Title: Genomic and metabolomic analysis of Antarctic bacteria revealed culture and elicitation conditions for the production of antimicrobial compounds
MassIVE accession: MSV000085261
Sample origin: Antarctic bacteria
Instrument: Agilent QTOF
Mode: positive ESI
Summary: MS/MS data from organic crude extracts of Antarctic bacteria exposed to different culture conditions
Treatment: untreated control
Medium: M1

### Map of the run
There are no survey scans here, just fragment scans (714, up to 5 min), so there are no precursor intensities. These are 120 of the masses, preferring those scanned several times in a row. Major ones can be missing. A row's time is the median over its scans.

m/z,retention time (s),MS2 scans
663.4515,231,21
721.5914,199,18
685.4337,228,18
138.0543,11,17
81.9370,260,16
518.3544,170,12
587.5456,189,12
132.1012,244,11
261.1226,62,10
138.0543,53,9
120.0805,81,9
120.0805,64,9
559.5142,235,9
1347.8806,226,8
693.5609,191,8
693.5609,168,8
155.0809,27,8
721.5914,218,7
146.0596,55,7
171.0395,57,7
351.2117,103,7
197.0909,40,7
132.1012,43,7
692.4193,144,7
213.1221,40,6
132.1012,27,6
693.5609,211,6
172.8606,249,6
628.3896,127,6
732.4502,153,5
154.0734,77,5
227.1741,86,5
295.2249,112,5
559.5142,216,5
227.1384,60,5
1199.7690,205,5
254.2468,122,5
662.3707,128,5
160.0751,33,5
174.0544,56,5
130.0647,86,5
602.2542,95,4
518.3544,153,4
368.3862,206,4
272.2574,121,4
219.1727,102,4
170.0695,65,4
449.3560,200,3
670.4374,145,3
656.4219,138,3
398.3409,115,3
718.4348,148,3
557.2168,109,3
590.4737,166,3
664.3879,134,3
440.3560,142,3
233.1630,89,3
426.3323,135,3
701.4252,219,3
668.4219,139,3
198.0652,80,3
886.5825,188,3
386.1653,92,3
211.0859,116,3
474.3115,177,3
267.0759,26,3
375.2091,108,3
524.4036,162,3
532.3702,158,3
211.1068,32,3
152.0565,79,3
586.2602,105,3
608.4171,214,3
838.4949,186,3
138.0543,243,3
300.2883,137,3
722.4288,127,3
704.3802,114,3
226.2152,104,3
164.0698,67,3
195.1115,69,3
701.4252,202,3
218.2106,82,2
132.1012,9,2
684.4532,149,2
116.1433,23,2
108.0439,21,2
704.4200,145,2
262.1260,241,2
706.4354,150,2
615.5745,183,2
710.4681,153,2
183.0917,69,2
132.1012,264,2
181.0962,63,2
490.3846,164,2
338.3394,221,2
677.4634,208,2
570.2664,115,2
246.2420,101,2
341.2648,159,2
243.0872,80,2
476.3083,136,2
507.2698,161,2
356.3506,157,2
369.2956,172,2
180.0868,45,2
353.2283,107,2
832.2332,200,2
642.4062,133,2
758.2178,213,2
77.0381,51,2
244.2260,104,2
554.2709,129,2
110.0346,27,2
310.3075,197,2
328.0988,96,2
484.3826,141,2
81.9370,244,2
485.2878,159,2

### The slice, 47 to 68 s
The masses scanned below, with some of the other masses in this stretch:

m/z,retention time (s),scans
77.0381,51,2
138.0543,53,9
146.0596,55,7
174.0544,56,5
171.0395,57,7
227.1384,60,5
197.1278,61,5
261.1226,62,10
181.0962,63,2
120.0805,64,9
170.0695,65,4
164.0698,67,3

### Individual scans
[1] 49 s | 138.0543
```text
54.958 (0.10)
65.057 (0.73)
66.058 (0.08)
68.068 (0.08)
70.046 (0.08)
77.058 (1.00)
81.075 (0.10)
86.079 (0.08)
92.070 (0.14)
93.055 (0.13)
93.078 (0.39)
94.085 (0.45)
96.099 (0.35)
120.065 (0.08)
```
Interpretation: Tentative composition C7H8NO2+. This scan alone may not settle the call. Some main peaks are unassigned, so the spectrum may be mixed.

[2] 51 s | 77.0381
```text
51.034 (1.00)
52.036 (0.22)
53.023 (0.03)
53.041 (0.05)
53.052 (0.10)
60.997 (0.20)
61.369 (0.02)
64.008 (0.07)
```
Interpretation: Tentative composition C6H5+. This scan alone may not settle the call. Some main peaks are unassigned, so the spectrum may be mixed.

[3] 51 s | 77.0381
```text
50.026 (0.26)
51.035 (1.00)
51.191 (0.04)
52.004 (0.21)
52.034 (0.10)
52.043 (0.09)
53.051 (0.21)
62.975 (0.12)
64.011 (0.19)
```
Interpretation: Composition C6H5+; not identified further. Another ion of the same compound would help confirm this. Some main peaks are unassigned, so the spectrum may be mixed.

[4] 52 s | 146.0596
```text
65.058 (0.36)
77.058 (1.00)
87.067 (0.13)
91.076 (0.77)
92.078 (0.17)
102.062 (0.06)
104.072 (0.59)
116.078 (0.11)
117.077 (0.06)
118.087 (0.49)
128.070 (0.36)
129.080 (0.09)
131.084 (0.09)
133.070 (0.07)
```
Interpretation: Composition C9H8NO+; not identified further. This scan alone may not settle the call.

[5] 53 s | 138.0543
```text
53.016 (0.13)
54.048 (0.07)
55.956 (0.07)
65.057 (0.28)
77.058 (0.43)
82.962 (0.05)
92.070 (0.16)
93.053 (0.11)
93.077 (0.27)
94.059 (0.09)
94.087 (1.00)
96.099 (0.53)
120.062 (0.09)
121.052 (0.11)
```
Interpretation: Composition C7H8NO2+; not identified further. This scan alone may not settle the call.

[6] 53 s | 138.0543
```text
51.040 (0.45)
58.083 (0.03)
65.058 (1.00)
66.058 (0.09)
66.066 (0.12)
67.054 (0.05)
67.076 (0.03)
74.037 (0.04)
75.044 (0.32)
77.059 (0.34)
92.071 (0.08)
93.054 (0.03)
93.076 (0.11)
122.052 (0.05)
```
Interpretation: Tentative composition C7H8NO2+. Some main peaks are unassigned, so the spectrum may be mixed.

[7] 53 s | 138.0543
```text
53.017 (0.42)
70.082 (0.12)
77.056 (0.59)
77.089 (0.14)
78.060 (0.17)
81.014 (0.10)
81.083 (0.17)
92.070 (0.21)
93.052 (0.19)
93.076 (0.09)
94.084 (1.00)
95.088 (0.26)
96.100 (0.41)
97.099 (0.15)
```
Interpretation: Tentative composition C7H8NO2+. This scan alone may not settle the call.

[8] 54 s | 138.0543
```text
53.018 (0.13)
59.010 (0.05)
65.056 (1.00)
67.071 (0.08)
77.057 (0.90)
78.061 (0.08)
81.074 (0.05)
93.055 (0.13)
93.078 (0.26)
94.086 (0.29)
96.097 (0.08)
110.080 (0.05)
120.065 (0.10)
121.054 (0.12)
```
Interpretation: Tentative composition C7H8NO2+. This scan alone may not settle the call. Some main peaks are unassigned, so the spectrum may be mixed.

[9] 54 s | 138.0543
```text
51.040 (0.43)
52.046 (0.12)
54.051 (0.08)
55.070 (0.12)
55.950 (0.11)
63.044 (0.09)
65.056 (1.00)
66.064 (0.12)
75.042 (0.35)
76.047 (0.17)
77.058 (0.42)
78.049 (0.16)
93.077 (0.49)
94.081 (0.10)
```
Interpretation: Tentative composition C7H8NO2+. Some main peaks are unassigned, so the spectrum may be mixed.

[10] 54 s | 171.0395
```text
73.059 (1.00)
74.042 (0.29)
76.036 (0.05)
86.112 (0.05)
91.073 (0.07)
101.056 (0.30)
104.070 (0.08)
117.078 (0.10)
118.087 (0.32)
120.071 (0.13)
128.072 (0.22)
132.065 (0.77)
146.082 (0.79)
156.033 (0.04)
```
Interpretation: Tentative composition C9H8NaO2+. Another ion of the same compound would help confirm this. Some main peaks are unassigned, so the spectrum may be mixed.

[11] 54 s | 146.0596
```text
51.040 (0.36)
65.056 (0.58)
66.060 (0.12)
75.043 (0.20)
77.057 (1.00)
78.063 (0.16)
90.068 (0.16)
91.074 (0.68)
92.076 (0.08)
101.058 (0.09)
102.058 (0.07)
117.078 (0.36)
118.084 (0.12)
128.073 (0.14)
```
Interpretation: Composition C9H8NO+; not identified further. This scan alone may not settle the call. Some main peaks are unassigned, so the spectrum may be mixed.

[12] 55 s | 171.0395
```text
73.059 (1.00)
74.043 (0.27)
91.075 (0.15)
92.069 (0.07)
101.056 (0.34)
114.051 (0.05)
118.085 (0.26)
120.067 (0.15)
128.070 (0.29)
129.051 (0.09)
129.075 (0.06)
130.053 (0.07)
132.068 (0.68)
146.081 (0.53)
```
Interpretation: Tentative composition C9H8NaO2+. Another ion of the same compound would help confirm this. Some main peaks are unassigned, so the spectrum may be mixed.

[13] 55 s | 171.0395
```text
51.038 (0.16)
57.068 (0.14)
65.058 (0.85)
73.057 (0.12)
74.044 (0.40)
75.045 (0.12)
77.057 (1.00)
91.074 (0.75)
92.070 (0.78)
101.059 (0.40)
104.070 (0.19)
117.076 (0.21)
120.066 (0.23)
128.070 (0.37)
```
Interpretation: Tentative composition C9H8NaO2+. Another ion of the same compound would help confirm this. Some main peaks are unassigned, so the spectrum may be mixed.

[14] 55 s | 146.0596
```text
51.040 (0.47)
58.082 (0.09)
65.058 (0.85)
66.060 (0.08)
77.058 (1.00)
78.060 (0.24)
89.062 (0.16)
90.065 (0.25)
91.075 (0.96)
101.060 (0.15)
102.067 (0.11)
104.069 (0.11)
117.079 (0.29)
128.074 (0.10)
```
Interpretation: Composition C9H8NO+; not identified further. This scan alone may not settle the call. Some main peaks are unassigned, so the spectrum may be mixed.

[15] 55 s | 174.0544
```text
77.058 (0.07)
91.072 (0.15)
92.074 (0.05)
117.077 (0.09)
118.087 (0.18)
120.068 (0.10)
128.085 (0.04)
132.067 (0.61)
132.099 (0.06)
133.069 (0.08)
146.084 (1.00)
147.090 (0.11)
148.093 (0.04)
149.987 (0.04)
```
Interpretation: Composition C10H8NO2+; not identified further. This scan alone may not settle the call.

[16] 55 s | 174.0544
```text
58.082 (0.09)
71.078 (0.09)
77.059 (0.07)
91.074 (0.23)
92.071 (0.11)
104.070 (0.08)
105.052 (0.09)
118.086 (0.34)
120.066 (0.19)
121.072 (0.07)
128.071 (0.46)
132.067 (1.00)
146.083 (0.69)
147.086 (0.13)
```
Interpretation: Composition C10H8NO2+; not identified further. This scan alone may not settle the call. Some main peaks are unassigned, so the spectrum may be mixed.

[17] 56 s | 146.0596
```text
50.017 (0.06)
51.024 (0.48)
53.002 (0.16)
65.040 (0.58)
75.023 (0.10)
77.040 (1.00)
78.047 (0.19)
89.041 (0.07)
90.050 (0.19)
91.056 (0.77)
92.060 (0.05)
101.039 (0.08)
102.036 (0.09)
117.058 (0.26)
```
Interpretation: Composition C9H8NO+; not identified further. This scan alone may not settle the call.

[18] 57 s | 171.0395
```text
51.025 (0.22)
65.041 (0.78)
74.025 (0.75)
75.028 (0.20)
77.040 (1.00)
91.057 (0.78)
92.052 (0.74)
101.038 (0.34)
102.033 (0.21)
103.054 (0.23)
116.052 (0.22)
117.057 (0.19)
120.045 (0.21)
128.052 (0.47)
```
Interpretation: Tentative composition C9H8NaO2+. Another ion of the same compound would help confirm this. Some main peaks are unassigned, so the spectrum may be mixed.

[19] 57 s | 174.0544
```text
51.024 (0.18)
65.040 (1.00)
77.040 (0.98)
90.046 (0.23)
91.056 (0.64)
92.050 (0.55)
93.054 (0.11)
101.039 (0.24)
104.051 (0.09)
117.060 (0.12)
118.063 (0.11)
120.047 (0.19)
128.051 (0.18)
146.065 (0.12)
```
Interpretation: C10H8NO2+; most likely C10H7NO2 as [M+H]+. No structure assigned. Some main peaks are unassigned, so the spectrum may be mixed.

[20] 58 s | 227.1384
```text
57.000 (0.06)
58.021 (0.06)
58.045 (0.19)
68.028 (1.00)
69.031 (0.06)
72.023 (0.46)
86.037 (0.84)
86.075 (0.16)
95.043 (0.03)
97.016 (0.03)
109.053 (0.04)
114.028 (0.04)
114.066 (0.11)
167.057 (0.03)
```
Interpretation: Composition C11H19N2O3+; not identified further. This scan alone may not settle the call. Some main peaks are unassigned, so the spectrum may be mixed.

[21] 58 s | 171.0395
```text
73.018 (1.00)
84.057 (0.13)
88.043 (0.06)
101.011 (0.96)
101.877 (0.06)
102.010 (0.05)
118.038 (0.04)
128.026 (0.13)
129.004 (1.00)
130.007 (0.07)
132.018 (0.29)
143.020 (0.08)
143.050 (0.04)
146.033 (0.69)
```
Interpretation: Tentative composition C9H8NaO2+. Another ion of the same compound would help confirm this. Some main peaks are unassigned, so the spectrum may be mixed.

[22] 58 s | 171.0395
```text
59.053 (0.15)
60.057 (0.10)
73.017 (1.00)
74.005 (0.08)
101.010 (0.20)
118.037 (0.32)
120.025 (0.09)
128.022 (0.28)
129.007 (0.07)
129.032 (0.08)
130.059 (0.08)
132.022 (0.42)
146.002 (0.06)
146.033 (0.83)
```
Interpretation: Tentative composition C9H8NaO2+. Another ion of the same compound would help confirm this. Some main peaks are unassigned, so the spectrum may be mixed.

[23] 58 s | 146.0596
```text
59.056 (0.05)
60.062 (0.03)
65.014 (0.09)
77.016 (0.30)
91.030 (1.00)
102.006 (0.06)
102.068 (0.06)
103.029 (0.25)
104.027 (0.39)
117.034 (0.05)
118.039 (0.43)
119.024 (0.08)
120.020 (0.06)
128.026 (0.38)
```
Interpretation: Tentative composition C9H8NO+.

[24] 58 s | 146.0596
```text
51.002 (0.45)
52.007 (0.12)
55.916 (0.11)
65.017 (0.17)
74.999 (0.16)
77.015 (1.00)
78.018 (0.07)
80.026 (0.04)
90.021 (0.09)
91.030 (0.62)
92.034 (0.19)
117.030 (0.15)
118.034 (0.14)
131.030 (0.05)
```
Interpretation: Tentative composition C9H8NO+. Some main peaks are unassigned, so the spectrum may be mixed.

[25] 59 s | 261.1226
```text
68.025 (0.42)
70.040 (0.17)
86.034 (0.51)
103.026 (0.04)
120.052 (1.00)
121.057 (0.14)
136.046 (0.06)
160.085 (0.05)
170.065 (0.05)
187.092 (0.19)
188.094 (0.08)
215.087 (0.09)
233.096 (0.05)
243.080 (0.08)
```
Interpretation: C14H17N2O3+; most likely C14H16N2O3 as [M+H]+. No structure assigned. This scan alone may not settle the call. Estimated probability 0.90.

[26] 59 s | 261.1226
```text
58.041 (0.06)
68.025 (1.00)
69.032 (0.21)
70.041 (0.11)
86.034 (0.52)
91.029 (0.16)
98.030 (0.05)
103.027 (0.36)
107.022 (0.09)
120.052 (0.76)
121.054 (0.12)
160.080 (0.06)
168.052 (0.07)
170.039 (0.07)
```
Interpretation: Tentatively cyclo(tyrosyl-prolyl), O=C1NC(Cc2ccc(O)cc2)C(=O)N2CCCC12 or a related isomer (C14H16N2O3, [M+H]+). Estimated probability 0.53. Likely class: Carboxylic acids and derivatives. This scan alone may not settle the call.
Peaks: 91.029: C5H3N2+; 107.022: C5H3N2O+

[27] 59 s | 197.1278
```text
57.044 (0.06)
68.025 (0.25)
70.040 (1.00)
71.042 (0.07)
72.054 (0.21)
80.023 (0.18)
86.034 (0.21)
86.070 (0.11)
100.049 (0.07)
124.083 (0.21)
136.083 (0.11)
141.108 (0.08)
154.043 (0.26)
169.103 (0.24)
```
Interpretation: Composition C10H17N2O2+; not identified further. This scan alone may not settle the call. Some main peaks are unassigned, so the spectrum may be mixed.

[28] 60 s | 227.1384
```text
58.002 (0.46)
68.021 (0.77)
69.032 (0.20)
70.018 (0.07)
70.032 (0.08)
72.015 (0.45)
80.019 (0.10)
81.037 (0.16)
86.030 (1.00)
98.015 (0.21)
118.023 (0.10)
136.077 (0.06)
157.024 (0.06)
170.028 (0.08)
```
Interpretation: Tentative composition C11H19N2O3+. This scan alone may not settle the call. Some main peaks are unassigned, so the spectrum may be mixed.

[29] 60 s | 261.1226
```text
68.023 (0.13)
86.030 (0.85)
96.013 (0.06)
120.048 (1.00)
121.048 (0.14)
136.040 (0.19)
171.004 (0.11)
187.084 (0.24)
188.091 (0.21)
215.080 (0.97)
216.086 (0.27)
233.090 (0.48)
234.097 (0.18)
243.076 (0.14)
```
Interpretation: Composition C14H17N2O3+; not identified further.

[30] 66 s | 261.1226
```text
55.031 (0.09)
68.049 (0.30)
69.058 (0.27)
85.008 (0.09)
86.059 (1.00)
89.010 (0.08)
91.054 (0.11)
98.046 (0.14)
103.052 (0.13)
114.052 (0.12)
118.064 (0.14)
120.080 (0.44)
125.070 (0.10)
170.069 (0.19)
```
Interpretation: C14H17N2O3+; most likely C14H16N2O3 as [M+H]+. No structure assigned. Estimated probability 0.93. Likely class: Carboxylic acids and derivatives.
Candidates for C14H16N2O3 [M+H]+, with the chance of each: cyclo(Phe-4-Hyp), O=C1C(Cc2ccccc2)N=C(O)C2CC(O)CN12: 0.42; cyclo(-L-Phe-D-6-Hyp), O=C1C(Cc2ccccc2)N=C(O)C2(O)CCCN12: 0.21; O=C1NC(Cc2ccccc2)C(=O)N2CCC(O)C12: 0.07; 3S-hydroxylcyclo(S-Pro-S-Phe), O=C1NC(Cc2ccccc2)C(=O)N2C(O)CCC12: 0.06; other: 0.24
Peaks: 68.049: C4H6N+; 86.059: C4H8NO+; 91.054: C7H7+; 118.064: C8H8N+; 120.080: C8H10N+; 125.070: C6H9N2O+

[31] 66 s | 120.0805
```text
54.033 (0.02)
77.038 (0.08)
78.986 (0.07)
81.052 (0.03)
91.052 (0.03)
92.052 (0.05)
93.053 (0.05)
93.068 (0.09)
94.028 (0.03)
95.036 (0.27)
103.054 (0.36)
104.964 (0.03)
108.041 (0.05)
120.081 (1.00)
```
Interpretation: Composition C8H10N+; not identified further. Estimated probability 0.98.
Peaks: 54.033: C3H4N+ (loss of C5H6); 77.038: C6H5+ (loss of C2H5N); 91.052: C7H7+ (loss of CH3N); 93.068: C7H9+ (loss of HCN); 103.054: C8H7+ (loss of NH3); 120.081: C8H10N+ precursor

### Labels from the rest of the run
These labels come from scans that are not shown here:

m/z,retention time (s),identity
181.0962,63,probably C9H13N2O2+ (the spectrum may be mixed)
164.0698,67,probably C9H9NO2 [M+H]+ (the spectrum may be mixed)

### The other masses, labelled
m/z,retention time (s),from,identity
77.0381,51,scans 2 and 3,tentatively C6H5+ (the spectrum may be mixed)
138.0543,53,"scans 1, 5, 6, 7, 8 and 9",tentatively C7H8NO2+ (the spectrum may be mixed)
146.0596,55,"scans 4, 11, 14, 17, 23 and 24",probably C9H8NO+
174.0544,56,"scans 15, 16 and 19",probably C10H7NO2 [M+H]+ (the spectrum may be mixed)
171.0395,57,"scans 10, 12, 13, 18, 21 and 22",tentatively C9H8NaO2+ (the spectrum may be mixed)
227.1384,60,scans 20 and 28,probably C11H19N2O3+ (the spectrum may be mixed)
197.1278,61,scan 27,probably C10H17N2O2+ (the spectrum may be mixed)
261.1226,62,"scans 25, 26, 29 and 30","tentatively cyclo(tyrosyl-prolyl) or an isomer, C14H16N2O3 [M+H]+"
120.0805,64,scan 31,C8H10N+
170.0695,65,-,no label